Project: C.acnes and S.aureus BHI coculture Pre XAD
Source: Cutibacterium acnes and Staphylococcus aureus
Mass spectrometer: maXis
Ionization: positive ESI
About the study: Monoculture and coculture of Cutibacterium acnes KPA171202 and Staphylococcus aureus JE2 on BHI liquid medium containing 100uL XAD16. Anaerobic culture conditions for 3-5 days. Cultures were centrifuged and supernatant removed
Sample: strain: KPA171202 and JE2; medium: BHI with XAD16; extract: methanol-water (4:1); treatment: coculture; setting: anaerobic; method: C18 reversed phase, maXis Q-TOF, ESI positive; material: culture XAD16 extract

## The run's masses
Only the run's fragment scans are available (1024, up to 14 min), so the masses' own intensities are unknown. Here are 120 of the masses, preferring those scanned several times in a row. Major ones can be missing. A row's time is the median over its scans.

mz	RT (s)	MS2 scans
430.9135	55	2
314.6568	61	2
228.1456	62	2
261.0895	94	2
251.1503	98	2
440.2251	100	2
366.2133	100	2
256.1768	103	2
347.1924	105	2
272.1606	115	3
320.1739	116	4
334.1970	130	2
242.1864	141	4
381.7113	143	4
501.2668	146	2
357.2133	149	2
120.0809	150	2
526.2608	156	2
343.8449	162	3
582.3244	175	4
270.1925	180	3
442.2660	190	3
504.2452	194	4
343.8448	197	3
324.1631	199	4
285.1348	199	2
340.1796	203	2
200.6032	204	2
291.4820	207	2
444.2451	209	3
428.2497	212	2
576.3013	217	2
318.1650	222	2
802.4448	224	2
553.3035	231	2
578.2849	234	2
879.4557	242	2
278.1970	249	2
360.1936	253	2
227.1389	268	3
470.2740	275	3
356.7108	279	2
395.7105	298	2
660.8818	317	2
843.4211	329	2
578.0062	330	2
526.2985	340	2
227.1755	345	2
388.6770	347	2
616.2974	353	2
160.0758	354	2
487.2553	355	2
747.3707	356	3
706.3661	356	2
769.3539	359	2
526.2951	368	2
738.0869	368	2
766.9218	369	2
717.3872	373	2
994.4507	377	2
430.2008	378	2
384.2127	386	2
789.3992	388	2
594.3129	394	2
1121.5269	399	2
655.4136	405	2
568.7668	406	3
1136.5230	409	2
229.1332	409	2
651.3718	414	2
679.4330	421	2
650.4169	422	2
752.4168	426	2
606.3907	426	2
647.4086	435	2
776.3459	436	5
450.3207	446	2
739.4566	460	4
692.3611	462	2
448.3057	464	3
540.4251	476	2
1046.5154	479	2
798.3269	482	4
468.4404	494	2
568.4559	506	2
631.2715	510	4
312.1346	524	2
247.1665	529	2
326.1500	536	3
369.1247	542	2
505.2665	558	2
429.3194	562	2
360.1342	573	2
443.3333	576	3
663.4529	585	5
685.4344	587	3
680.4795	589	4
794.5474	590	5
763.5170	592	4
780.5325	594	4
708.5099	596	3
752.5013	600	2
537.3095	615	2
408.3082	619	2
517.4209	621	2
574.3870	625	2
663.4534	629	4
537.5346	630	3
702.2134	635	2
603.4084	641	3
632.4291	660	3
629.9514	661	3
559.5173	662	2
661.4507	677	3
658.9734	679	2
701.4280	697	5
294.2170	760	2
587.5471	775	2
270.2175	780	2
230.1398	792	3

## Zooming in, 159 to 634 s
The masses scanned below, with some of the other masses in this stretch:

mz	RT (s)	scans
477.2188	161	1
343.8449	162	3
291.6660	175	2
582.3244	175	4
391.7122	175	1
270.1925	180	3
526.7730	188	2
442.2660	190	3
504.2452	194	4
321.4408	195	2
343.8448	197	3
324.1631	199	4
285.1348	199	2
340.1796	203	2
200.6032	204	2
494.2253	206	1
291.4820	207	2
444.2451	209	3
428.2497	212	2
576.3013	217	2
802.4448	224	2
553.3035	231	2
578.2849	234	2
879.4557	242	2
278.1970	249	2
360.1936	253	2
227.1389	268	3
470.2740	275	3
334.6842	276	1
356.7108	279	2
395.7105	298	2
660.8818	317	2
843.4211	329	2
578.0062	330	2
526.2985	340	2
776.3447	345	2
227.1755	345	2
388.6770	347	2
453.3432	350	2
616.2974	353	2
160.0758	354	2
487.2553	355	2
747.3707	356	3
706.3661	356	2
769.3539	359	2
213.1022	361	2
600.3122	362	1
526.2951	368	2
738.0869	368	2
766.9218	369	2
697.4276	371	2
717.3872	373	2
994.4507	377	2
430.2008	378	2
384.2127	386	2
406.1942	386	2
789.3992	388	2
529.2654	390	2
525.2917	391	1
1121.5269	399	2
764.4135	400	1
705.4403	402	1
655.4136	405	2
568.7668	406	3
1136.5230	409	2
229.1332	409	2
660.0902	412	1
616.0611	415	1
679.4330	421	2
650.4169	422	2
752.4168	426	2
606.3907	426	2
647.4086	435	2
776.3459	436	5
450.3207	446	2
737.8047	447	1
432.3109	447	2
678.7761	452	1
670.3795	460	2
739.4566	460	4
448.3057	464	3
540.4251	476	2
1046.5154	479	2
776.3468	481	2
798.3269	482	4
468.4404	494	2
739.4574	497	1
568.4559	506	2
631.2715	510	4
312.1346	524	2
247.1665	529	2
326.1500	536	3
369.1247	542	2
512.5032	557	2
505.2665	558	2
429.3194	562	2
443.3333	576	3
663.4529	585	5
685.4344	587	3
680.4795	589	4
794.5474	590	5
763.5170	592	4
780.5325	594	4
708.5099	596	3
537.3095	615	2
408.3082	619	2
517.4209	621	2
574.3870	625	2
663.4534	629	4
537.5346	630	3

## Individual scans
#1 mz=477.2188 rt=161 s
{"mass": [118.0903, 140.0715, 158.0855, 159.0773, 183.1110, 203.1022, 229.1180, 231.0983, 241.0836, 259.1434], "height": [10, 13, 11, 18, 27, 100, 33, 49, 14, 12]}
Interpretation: C19H33N4O10+; most likely C19H32N4O10 as [M+H]+. No structure assigned. This scan alone may not settle the call. Estimated probability 0.90.
Peak assignments: m/z 259.1434 C15H19N2O2+; m/z 241.0836 C13H11N3O2+•; m/z 231.0983 C9H15N2O5+; m/z 229.1180 C10H17N2O4+; m/z 203.1022 C8H15N2O4+; m/z 159.0773 C6H11N2O3+; m/z 140.0715 C7H10NO2+

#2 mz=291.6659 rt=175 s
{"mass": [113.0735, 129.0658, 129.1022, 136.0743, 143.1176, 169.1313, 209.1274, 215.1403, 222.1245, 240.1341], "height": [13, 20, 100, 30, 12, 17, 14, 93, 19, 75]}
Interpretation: No formula scored well. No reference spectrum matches.

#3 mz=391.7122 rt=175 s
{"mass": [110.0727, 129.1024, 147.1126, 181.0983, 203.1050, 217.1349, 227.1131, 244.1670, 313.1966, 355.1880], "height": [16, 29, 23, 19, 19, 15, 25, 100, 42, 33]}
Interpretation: Low-mass fragments fit 147.1126 C6H15N2O2+, 129.1024 C6H13N2O+. No formula scored well. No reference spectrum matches.

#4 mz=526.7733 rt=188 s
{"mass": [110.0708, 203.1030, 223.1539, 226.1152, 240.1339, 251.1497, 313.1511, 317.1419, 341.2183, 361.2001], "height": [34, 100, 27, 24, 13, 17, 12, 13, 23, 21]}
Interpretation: Low-mass fragments fit 110.0708 C5H8N3+. No formula scored well. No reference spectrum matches.

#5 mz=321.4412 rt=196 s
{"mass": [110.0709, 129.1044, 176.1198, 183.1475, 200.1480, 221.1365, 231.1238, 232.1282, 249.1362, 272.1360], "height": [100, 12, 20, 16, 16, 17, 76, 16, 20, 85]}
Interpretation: Low-mass fragments fit 110.0709 C5H8N3+. No formula scored well. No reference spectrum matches.

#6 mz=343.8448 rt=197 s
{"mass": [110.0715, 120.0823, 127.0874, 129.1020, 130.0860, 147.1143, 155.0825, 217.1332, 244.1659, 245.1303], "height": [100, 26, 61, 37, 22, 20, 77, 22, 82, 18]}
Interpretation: Low-mass fragments fit 127.0874 C6H11N2O+. No formula scored well. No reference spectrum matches.

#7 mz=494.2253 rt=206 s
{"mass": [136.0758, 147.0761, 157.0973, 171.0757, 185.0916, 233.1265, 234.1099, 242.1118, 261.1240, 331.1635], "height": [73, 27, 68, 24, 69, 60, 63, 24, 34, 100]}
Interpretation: [M+H]+ of C22H31N5O8; a weak lead is CC(NC(=O)CNC(=O)C(CO)NC(=O)C1CCCN1C(=O)C(N)Cc1ccc(O)cc1)C(=O)O or something close to it. Estimated probability 0.67.
Peak assignments: m/z 261.1240 C14H17N2O3+; m/z 185.0916 C8H13N2O3+; m/z 171.0757 C7H11N2O3+; m/z 157.0973 C7H13N2O2+; m/z 147.0761 C5H11N2O3+; m/z 136.0758 C8H10NO+

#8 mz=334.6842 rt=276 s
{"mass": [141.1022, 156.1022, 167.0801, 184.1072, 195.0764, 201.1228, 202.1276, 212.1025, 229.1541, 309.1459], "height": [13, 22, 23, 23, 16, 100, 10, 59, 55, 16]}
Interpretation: No formula scored well. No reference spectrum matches.

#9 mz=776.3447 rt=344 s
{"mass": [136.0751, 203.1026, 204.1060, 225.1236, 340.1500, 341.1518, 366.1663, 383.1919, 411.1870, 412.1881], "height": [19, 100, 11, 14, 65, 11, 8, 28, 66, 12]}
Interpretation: C35H50N7O13+; most likely C35H49N7O13 as [M+H]+. No structure assigned. Estimated probability 0.96. Class: Polypeptides.
Peak assignments: m/z 225.1236 C11H17N2O3+; m/z 203.1026 C8H15N2O4+; m/z 136.0751 C8H10NO+
Structure candidates for C35H49N7O13 [M+H]+, most likely first: CC(C)CC(NC(=O)C1CCC(=O)N1)C(=O)NC(CC(=O)O)C(=O)NC(C)C(=O)NC(Cc1ccc(O)cc1)C(=O)N1CCCC1C(=O)NC(CO)C(=O)O (in silico) (0.10); none of these (0.90)

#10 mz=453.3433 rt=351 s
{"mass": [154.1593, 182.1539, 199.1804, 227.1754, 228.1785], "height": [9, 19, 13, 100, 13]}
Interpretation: Composition C24H45N4O4+; not identified further. Estimated probability 1.00. Class: Carboxylic acids and derivatives.
Peak assignments: m/z 227.1754 C12H23N2O2+; m/z 199.1804 C11H23N2O+; m/z 182.1539 C11H20NO+; m/z 154.1593 C10H20N+

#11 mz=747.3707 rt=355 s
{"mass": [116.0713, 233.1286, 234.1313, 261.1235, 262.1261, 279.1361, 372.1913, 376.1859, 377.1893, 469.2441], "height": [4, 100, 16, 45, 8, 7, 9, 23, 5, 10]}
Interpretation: C39H51N6O9+; most likely C39H50N6O9 as [M+H]+. No structure assigned. Estimated probability 0.96. Class: Polypeptides.
Peak assignments: m/z 376.1859 C19H26N3O5+; m/z 372.1913 C20H26N3O4+; m/z 279.1361 C15H15N6+; m/z 261.1235 C14H17N2O3+; m/z 233.1286 C13H17N2O2+; m/z 116.0713 C5H10NO2+

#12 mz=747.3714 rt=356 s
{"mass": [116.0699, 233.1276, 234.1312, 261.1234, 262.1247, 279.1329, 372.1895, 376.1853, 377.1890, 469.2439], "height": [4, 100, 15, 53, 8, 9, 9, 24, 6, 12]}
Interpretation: C39H51N6O9+; most likely C39H50N6O9 as [M+H]+. No structure assigned. Estimated probability 0.96. Class: Polypeptides.
Peak assignments: m/z 261.1234 C14H17N2O3+; m/z 233.1276 C13H17N2O2+; m/z 116.0699 C5H10NO2+

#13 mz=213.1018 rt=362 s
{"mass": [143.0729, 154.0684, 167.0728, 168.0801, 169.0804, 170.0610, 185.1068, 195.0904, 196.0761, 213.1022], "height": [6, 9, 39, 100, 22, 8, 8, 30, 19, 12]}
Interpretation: C13H13N2O+; most likely C13H12N2O as [M+H]+. No structure assigned. Estimated probability 0.97.
Peak assignments: m/z 213.1022 precursor; m/z 196.0761 C13H10NO+; m/z 185.1068 C12H13N2+; m/z 170.0610 C11H8NO+; m/z 168.0801 C12H10N+; m/z 167.0728 C12H9N+•

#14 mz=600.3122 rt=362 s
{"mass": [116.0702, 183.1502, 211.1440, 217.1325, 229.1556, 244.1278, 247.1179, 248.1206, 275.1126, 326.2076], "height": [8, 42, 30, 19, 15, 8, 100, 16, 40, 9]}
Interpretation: Low-mass fragments fit 116.0702 C5H10NO2+. No formula scored well. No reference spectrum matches.

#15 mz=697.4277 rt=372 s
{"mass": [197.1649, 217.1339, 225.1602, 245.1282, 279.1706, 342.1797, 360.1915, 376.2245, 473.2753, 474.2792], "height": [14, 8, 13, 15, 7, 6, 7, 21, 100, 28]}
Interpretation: C37H57N6O7+; most likely C37H56N6O7 as [M+H]+. No structure assigned. Estimated probability 0.96. Class: Polypeptides.
Peak assignments: m/z 473.2753 C25H37N4O5+; m/z 376.2245 C20H30N3O4+; m/z 360.1915 C19H26N3O4+; m/z 279.1706 C15H23N2O3+; m/z 245.1282 C14H17N2O2+; m/z 225.1602 C12H21N2O2+; m/z 217.1339 C13H17N2O+; m/z 197.1649 C11H21N2O+

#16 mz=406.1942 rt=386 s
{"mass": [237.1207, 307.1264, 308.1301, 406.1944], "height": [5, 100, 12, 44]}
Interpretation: C18H29N3NaO6+; most likely C18H29N3O6 as [M+Na]+. No structure assigned. Estimated probability 0.99.
Peak assignments: m/z 406.1944 precursor; m/z 307.1264 C13H20N2NaO5+; m/z 237.1207 C10H18N2NaO3+

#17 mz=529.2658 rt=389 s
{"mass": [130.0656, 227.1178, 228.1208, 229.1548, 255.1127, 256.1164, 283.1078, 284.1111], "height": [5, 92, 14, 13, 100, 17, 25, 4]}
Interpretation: Composition C27H37N4O7+; not identified further. This ion alone may not settle the call. Estimated probability 0.92.
Peak assignments: m/z 283.1078 C16H15N2O3+; m/z 255.1127 C15H15N2O2+; m/z 229.1548 C11H21N2O3+; m/z 227.1178 C14H15N2O+; m/z 130.0656 C9H8N+

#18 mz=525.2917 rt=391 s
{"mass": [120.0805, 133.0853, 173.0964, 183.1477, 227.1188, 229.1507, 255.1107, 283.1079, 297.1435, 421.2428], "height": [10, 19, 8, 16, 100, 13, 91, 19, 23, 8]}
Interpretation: Ion formula probably C25H41N4O8+. Estimated probability 0.61.
Peak assignments: m/z 297.1435 C14H21N2O5+; m/z 283.1079 C16H15N2O3+; m/z 255.1107 C12H17NO5+•; m/z 227.1188 C14H15N2O+; m/z 173.0964 C12H13O+; m/z 133.0853 C6H13O3+; m/z 120.0805 C8H10N+

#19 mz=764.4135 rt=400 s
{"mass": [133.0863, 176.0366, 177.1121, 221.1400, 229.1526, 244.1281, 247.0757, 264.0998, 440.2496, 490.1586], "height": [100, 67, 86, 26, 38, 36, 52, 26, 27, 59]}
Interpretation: Low-mass fragments fit 133.0863 C6H13O3+. No formula scored well. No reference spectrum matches.

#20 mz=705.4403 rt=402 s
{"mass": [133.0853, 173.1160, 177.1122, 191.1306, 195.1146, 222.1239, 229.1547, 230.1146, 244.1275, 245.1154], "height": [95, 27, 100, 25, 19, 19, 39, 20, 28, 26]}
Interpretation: No formula scored well. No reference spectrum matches.

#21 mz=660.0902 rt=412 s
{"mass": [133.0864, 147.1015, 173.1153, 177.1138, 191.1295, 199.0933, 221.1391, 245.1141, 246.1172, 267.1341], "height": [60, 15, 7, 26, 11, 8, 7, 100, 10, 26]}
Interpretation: Low-mass fragments fit 133.0864 C6H13O3+. No formula scored well. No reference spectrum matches.

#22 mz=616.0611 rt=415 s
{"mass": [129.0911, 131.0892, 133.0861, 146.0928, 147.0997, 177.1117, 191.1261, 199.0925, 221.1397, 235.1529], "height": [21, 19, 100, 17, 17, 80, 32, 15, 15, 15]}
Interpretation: Low-mass fragments fit 133.0861 C6H13O3+. No formula scored well. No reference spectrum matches.

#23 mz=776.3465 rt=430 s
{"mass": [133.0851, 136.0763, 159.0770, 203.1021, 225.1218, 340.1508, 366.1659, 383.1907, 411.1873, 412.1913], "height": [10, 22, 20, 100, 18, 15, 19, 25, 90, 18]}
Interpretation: C35H50N7O13+; most likely C35H49N7O13 as [M+H]+. No structure assigned. Estimated probability 0.93. Class: Polypeptides.
Peak assignments: m/z 203.1021 C8H15N2O4+; m/z 159.0770 C6H11N2O3+; m/z 136.0763 C8H10NO+; m/z 133.0851 C6H13O3+
Structure candidates for C35H49N7O13 [M+H]+, most likely first: CC(C)CC(NC(=O)C1CCC(=O)N1)C(=O)NC(CC(=O)O)C(=O)NC(C)C(=O)NC(Cc1ccc(O)cc1)C(=O)N1CCCC1C(=O)NC(CO)C(=O)O (in silico) (0.10); none of these (0.90)

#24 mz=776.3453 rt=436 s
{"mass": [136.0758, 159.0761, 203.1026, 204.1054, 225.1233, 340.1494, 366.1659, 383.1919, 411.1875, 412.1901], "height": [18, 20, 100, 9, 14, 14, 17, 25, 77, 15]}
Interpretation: C35H50N7O13+; most likely C35H49N7O13 as [M+H]+. No structure assigned. Estimated probability 0.95. Class: Polypeptides.
Peak assignments: m/z 340.1494 C15H22N3O6+; m/z 225.1233 C11H17N2O3+; m/z 203.1026 C8H15N2O4+; m/z 159.0761 C6H11N2O3+; m/z 136.0758 C8H10NO+
Structure candidates for C35H49N7O13 [M+H]+, most likely first: CC(C)CC(NC(=O)C1CCC(=O)N1)C(=O)NC(CC(=O)O)C(=O)NC(C)C(=O)NC(Cc1ccc(O)cc1)C(=O)N1CCCC1C(=O)NC(CO)C(=O)O (in silico) (0.10); none of these (0.90)

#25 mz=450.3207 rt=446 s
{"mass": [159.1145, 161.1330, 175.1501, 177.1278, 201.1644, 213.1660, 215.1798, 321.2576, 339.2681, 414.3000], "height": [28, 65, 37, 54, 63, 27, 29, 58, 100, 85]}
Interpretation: [M+H]+ of C26H43NO5; best candidate, uncertain: Glycoursodeoxycholic acid, CC(CCC(=O)NCC(=O)O)C1CCC2C3C(O)CC4CC(O)CCC4(C)C3CCC12C. Estimated probability 0.64. Class: Steroids and steroid derivatives.
Peak assignments: m/z 414.3000 C26H40NO3+; m/z 339.2681 C24H35O+; m/z 321.2576 C24H33+; m/z 215.1798 C16H23+; m/z 201.1644 C15H21+; m/z 177.1278 C12H17O+; m/z 161.1330 C12H17+
Structure candidates for C26H43NO5 [M+H]+, most likely first: Glycoursodeoxycholic acid, CC(CCC(=O)NCC(=O)O)C1CCC2C3C(O)CC4CC(O)CCC4(C)C3CCC12C (0.64); glycodeoxycholic acid, CC(CCC(=O)NCC(=O)O)C1CCC2C3CCC4CC(O)CCC4(C)C3CC(O)C12C (0.03); none of these (0.33)

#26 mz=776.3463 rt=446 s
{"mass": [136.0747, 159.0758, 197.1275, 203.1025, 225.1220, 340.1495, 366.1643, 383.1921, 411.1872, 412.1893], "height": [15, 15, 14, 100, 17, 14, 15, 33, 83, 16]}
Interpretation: C35H50N7O13+; most likely C35H49N7O13 as [M+H]+. No structure assigned. Estimated probability 0.93. Class: Polypeptides.
Peak assignments: m/z 340.1495 C15H22N3O6+; m/z 203.1025 C8H15N2O4+; m/z 159.0758 C6H11N2O3+; m/z 136.0747 C6H8N4+•
Structure candidates for C35H49N7O13 [M+H]+, most likely first: CC(C)CC(NC(=O)C1CCC(=O)N1)C(=O)NC(CC(=O)O)C(=O)NC(C)C(=O)NC(Cc1ccc(O)cc1)C(=O)N1CCCC1C(=O)NC(CO)C(=O)O (in silico) (0.10); none of these (0.90)

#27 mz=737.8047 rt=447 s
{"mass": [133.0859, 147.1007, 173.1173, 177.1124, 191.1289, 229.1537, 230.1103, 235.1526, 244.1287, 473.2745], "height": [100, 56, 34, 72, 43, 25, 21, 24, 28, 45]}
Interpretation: No formula scored well. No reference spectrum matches.

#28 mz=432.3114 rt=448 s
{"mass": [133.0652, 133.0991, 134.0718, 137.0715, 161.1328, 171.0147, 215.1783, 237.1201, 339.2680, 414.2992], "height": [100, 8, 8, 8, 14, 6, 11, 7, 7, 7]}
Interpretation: Appears at about the same time as scan 25, and the two masses fit one molecule, C26H43NO5, as [M+H]+ there and [M+H-H2O]+ here. The ion is then C26H42NO4+.
Peak assignments: m/z 414.2992 C26H40NO3+; m/z 339.2680 C24H35O+; m/z 161.1328 C12H17+; m/z 133.0652 C9H9O+

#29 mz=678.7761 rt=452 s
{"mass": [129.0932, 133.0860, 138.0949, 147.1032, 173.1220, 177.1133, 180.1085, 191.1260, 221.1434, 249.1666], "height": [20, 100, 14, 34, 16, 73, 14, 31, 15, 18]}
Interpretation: No formula scored well. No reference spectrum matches.

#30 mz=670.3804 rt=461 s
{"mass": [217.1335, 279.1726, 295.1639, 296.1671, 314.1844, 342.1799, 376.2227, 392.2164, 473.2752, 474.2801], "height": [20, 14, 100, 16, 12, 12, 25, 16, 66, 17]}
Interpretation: C35H52N5O8+; most likely C35H51N5O8 as [M+H]+. No structure assigned. Estimated probability 0.95. Class: Polypeptides.
Peak assignments: m/z 473.2752 C25H37N4O5+; m/z 376.2227 C20H30N3O4+; m/z 342.1799 C19H24N3O3+; m/z 314.1844 C15H26N2O5+•; m/z 279.1726 C18H21N3+•; m/z 217.1335 C13H17N2O+

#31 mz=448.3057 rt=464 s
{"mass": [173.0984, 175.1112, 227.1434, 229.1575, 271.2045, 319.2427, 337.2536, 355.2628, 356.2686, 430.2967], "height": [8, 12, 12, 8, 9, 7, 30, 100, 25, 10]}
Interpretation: Composition C26H42NO5+; not identified further. Estimated probability 1.00. Class: Steroids and steroid derivatives.
Peak assignments: m/z 430.2967 C26H40NO4+; m/z 355.2628 C24H35O2+; m/z 337.2536 C24H33O+; m/z 319.2427 C24H31+; m/z 271.2045 C19H27O+; m/z 227.1434 C16H19O+; m/z 175.1112 C12H15O+

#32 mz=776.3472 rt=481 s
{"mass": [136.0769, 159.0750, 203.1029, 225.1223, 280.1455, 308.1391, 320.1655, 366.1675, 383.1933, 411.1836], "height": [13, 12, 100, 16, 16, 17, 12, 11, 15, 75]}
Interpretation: C35H50N7O13+; most likely C35H49N7O13 as [M+H]+. No structure assigned. Estimated probability 0.91. Class: Polypeptides.
Peak assignments: m/z 320.1655 C21H22NO2+; m/z 308.1391 C18H18N3O2+; m/z 280.1455 C17H18N3O+; m/z 203.1029 C8H15N2O4+
Structure candidates for C35H49N7O13 [M+H]+, most likely first: CC(C)CC(NC(=O)C1CCC(=O)N1)C(=O)NC(CC(=O)O)C(=O)NC(C)C(=O)NC(Cc1ccc(O)cc1)C(=O)N1CCCC1C(=O)NC(CO)C(=O)O (in silico) (0.10); none of these (0.90)

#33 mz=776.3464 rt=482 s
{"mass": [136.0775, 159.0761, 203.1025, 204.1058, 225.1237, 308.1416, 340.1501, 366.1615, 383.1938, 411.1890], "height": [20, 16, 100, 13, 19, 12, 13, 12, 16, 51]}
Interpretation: C35H50N7O13+; most likely C35H49N7O13 as [M+H]+. No structure assigned. Estimated probability 0.91. Class: Polypeptides.
Peak assignments: m/z 383.1938 C17H27N4O6+; m/z 308.1416 C20H20O3+•; m/z 225.1237 C11H17N2O3+; m/z 203.1025 C8H15N2O4+; m/z 159.0761 C6H11N2O3+
Structure candidates for C35H49N7O13 [M+H]+, most likely first: CC(C)CC(NC(=O)C1CCC(=O)N1)C(=O)NC(CC(=O)O)C(=O)NC(C)C(=O)NC(Cc1ccc(O)cc1)C(=O)N1CCCC1C(=O)NC(CO)C(=O)O (in silico) (0.10); none of these (0.90)

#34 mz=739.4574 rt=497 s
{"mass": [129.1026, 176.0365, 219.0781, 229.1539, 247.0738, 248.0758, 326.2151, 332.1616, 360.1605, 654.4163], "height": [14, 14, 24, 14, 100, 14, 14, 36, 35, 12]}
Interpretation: Low-mass fragments fit 129.1026 C6H13N2O+. No formula scored well. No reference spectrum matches.

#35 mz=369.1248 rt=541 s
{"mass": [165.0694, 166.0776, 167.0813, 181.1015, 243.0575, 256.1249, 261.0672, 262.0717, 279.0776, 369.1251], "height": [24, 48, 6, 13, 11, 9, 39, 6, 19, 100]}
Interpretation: Composition C21H22O4P+; not identified further. Estimated probability 1.00. Class: Organic phosphoric acids and derivatives.
Peak assignments: m/z 369.1251 precursor; m/z 279.0776 C14H16O4P+; m/z 261.0672 C14H14O3P+; m/z 256.1249 C20H16+•; m/z 181.1015 C14H13+; m/z 166.0776 C13H10+•; m/z 165.0694 C13H9+

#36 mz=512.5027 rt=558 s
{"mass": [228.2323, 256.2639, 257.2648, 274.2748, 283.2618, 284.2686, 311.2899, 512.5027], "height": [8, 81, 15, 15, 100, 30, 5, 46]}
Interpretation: Composition C32H66NO3+; not identified further. Estimated probability 0.94. Class: Fatty Acyls.
Peak assignments: m/z 512.5027 precursor; m/z 283.2618 C18H35O2+; m/z 274.2748 C16H36NO2+; m/z 256.2639 C16H34NO+; m/z 228.2323 C14H30NO+

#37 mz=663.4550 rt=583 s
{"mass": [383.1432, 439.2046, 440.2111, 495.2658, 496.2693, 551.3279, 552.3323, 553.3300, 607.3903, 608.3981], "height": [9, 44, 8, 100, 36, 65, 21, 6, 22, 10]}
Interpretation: [M+H]+ of Tris(2,4-di-tert-butylphenyl)phosphate (C42H63O4P); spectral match. CC(C)(C)c1ccc(OP(=O)(Oc2ccc(C(C)(C)C)cc2C(C)(C)C)Oc2ccc(C(C)(C)C)cc2C(C)(C)C)c(C(C)(C)C)c1 Stereochemistry is not determined. Compound class: Organic acids and derivatives > Organic phosphoric acids and derivatives.
Peak assignments: m/z 608.3981 C38H57O4P+•; m/z 607.3903 C38H56O4P+; m/z 551.3279 C34H48O4P+; m/z 495.2658 C30H40O4P+; m/z 439.2046 C26H32O4P+

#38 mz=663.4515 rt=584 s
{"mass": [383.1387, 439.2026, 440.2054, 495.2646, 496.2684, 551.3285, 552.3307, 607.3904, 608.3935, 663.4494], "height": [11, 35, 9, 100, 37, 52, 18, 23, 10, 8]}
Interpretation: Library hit: Tris(2,4-di-tert-butylphenyl)phosphate; C42H63O4P; [M+H]+; CC(C)(C)c1ccc(OP(=O)(Oc2ccc(C(C)(C)C)cc2C(C)(C)C)Oc2ccc(C(C)(C)C)cc2C(C)(C)C)c(C(C)(C)C)c1. Class: Organic acids and derivatives / Organic phosphoric acids and derivatives.
Peak assignments: m/z 607.3904 C38H56O4P+; m/z 551.3285 C34H48O4P+; m/z 495.2646 C30H40O4P+; m/z 439.2026 C26H32O4P+

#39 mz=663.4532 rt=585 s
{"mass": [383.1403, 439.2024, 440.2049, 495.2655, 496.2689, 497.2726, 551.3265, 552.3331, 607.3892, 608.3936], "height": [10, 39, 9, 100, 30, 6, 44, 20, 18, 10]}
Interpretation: Tris(2,4-di-tert-butylphenyl)phosphate, C42H63O4P, [M+H]+, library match (level 2). SMILES CC(C)(C)c1ccc(OP(=O)(Oc2ccc(C(C)(C)C)cc2C(C)(C)C)Oc2ccc(C(C)(C)C)cc2C(C)(C)C)c(C(C)(C)C)c1 Stereochemistry is not determined. (Organic phosphoric acids and derivatives).
Peak assignments: m/z 607.3892 C38H56O4P+; m/z 551.3265 C34H48O4P+; m/z 495.2655 C30H40O4P+; m/z 439.2024 C26H32O4P+; m/z 383.1403 C22H24O4P+

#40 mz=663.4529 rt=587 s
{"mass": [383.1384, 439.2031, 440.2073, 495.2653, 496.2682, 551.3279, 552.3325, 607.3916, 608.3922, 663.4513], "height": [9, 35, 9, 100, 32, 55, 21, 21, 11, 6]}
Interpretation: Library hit: Tris(2,4-di-tert-butylphenyl)phosphate; C42H63O4P; [M+H]+; C(C)(C)(C)c1cc(C(C)(C)C)ccc1OP(=O)(Oc1ccc(C(C)(C)C)cc1C(C)(C)C)Oc1ccc(C(C)(C)C)cc1C(C)(C)C. (Organic acids and derivatives / Organic phosphoric acids and derivatives).
Peak assignments: m/z 663.4513 precursor; m/z 607.3916 C38H56O4P+; m/z 551.3279 C34H48O4P+; m/z 495.2653 C30H40O4P+; m/z 439.2031 C26H32O4P+

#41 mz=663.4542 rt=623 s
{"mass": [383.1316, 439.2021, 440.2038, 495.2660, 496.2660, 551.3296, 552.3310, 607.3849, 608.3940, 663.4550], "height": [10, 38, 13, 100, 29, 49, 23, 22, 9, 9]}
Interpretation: Level 2: Tris(2,4-di-tert-butylphenyl)phosphate | C42H63O4P | [M+H]+ | CC(C)(C)c1ccc(OP(=O)(Oc2ccc(C(C)(C)C)cc2C(C)(C)C)Oc2ccc(C(C)(C)C)cc2C(C)(C)C)c(C(C)(C)C)c1. Compound class: Organic acids and derivatives > Organic phosphoric acids and derivatives.
Peak assignments: m/z 663.4550 precursor; m/z 551.3296 C34H48O4P+; m/z 495.2660 C30H40O4P+; m/z 439.2021 C26H32O4P+

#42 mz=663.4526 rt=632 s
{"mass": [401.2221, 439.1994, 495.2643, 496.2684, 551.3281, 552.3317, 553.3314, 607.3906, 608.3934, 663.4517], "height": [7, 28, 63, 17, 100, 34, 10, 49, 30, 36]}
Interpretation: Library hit: Tris(2,4-di-tert-butylphenyl)phosphate; C42H63O4P; [M+H]+; CC(C)(C)c1ccc(OP(=O)(Oc2ccc(C(C)(C)C)cc2C(C)(C)C)Oc2ccc(C(C)(C)C)cc2C(C)(C)C)c(C(C)(C)C)c1. Class: Organic acids and derivatives > Organic phosphoric acids and derivatives.
Peak assignments: m/z 663.4517 precursor; m/z 607.3906 C38H56O4P+; m/z 551.3281 C34H48O4P+; m/z 495.2643 C30H40O4P+

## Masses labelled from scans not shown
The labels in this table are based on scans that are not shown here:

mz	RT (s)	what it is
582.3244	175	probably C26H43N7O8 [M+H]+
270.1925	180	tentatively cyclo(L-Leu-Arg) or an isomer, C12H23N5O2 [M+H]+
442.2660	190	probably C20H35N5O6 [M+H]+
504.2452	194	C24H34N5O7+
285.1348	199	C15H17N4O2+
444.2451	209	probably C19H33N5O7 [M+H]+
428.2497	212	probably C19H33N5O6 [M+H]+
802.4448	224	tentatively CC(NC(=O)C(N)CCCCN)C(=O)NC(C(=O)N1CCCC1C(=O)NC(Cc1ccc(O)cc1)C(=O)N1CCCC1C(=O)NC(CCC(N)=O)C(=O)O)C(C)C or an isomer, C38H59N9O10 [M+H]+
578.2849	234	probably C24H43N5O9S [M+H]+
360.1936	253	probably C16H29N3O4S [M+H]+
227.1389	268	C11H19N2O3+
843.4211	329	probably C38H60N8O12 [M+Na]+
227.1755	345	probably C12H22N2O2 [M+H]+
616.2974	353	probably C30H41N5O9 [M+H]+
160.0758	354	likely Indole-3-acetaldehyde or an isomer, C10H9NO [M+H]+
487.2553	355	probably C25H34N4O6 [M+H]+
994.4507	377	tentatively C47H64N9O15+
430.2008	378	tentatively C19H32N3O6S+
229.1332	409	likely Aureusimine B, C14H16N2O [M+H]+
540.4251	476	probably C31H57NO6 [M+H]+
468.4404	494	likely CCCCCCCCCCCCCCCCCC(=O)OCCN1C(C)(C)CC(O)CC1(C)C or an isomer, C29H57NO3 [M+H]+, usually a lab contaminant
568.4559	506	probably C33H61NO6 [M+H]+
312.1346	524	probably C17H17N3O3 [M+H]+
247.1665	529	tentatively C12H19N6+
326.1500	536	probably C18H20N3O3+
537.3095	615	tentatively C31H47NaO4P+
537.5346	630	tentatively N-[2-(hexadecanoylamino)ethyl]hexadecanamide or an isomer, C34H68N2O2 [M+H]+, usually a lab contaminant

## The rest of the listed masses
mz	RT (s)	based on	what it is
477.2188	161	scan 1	probably C19H32N4O10 [M+H]+
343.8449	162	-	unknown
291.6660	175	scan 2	unknown
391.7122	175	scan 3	unknown
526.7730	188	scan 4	unknown
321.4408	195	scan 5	unknown
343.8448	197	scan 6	unknown
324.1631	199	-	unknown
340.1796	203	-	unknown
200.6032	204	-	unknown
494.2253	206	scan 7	tentatively CC(NC(=O)CNC(=O)C(CO)NC(=O)C1CCCN1C(=O)C(N)Cc1ccc(O)cc1)C(=O)O or an isomer, C22H31N5O8 [M+H]+
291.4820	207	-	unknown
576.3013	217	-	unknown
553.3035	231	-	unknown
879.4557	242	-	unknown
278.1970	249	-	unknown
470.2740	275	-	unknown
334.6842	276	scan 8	unknown
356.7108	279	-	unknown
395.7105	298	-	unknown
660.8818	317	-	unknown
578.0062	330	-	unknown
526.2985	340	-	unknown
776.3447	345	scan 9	probably C35H49N7O13 [M+H]+
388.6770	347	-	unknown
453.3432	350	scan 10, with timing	probably [2M+H]+ of the molecule that gives 227.1755 (C12H22N2O2)
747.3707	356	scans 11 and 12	probably C39H50N6O9 [M+H]+
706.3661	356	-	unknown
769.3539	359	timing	probably [M+Na]+ of the molecule that gives 747.3707 (C39H50N6O9)
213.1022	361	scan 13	probably C13H12N2O [M+H]+
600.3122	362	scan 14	unknown
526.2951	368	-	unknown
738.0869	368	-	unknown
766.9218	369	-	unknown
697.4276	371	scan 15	probably C37H56N6O7 [M+H]+
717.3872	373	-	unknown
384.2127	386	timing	probably [M+H]+ of the molecule that gives 406.1942 (C18H29N3O6)
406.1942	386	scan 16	probably C18H29N3O6 [M+Na]+
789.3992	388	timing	probably [2M+Na]+ of the molecule that gives 406.1942 (C18H29N3O6)
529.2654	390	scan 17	probably C27H37N4O7+
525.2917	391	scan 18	tentatively C25H41N4O8+
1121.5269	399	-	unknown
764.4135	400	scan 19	unknown
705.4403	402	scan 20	unknown
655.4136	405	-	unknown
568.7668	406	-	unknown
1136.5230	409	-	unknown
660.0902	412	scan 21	unknown
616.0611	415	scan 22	unknown
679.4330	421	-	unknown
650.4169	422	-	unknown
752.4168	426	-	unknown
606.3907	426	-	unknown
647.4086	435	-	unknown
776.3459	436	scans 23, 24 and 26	probably C35H49N7O13 [M+H]+
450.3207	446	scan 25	tentatively Glycoursodeoxycholic acid, C26H43NO5 [M+H]+
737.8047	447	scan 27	unknown
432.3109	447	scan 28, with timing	probably [M+H-H2O]+ of the molecule that gives 450.3207 (tentatively Glycoursodeoxycholic acid)
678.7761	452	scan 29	unknown
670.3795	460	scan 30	probably C35H51N5O8 [M+H]+
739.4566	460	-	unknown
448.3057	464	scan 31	C26H42NO5+
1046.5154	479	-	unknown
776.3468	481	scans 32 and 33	probably C35H49N7O13 [M+H]+
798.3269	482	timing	probably [M+Na]+ of the molecule that gives 776.3468 (C35H49N7O13)
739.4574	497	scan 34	unknown
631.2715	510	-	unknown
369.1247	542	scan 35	C21H22O4P+
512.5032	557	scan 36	C32H66NO3+
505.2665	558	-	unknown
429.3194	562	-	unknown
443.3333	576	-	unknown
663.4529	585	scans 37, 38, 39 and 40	putatively Tris(2,4-di-tert-butylphenyl)phosphate, C42H63O4P [M+H]+, usually a lab contaminant
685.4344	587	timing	probably [M+Na]+ of the molecule that gives 663.4529 (putatively Tris(2,4-di-tert-butylphenyl)phosphate), usually a lab contaminant
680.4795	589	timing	probably [M+NH4]+ of the molecule that gives 663.4529 (putatively Tris(2,4-di-tert-butylphenyl)phosphate), usually a lab contaminant
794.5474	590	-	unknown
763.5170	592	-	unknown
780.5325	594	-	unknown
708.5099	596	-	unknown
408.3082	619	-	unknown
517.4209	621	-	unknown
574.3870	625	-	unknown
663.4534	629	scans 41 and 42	putatively Tris(2,4-di-tert-butylphenyl)phosphate, C42H63O4P [M+H]+, usually a lab contaminant

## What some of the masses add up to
- At 345 s, 2 masses probably come from one molecule, C12H22N2O2: 227.1755 [M+H]+ and 453.3432 [2M+H]+.
- At 356 s, 2 masses probably come from one molecule, C39H50N6O9: 747.3707 [M+H]+ and 769.3539 [M+Na]+.
- At 386 s, 3 masses probably come from one molecule, C18H29N3O6: 406.1942 [M+Na]+, 384.2127 [M+H]+ and 789.3992 [2M+Na]+.
- At 446 s, 2 masses probably come from one molecule, tentatively Glycoursodeoxycholic acid (C26H43NO5): 450.3207 [M+H]+ and 432.3109 [M+H-H2O]+.
- At 481 s, 2 masses probably come from one molecule, C35H49N7O13: 776.3468 [M+H]+ and 798.3269 [M+Na]+.
- At 585 s, 3 masses probably come from one molecule, putatively Tris(2,4-di-tert-butylphenyl)phosphate (C42H63O4P), usually a lab contaminant: 663.4529 [M+H]+, 685.4344 [M+Na]+ and 680.4795 [M+NH4]+.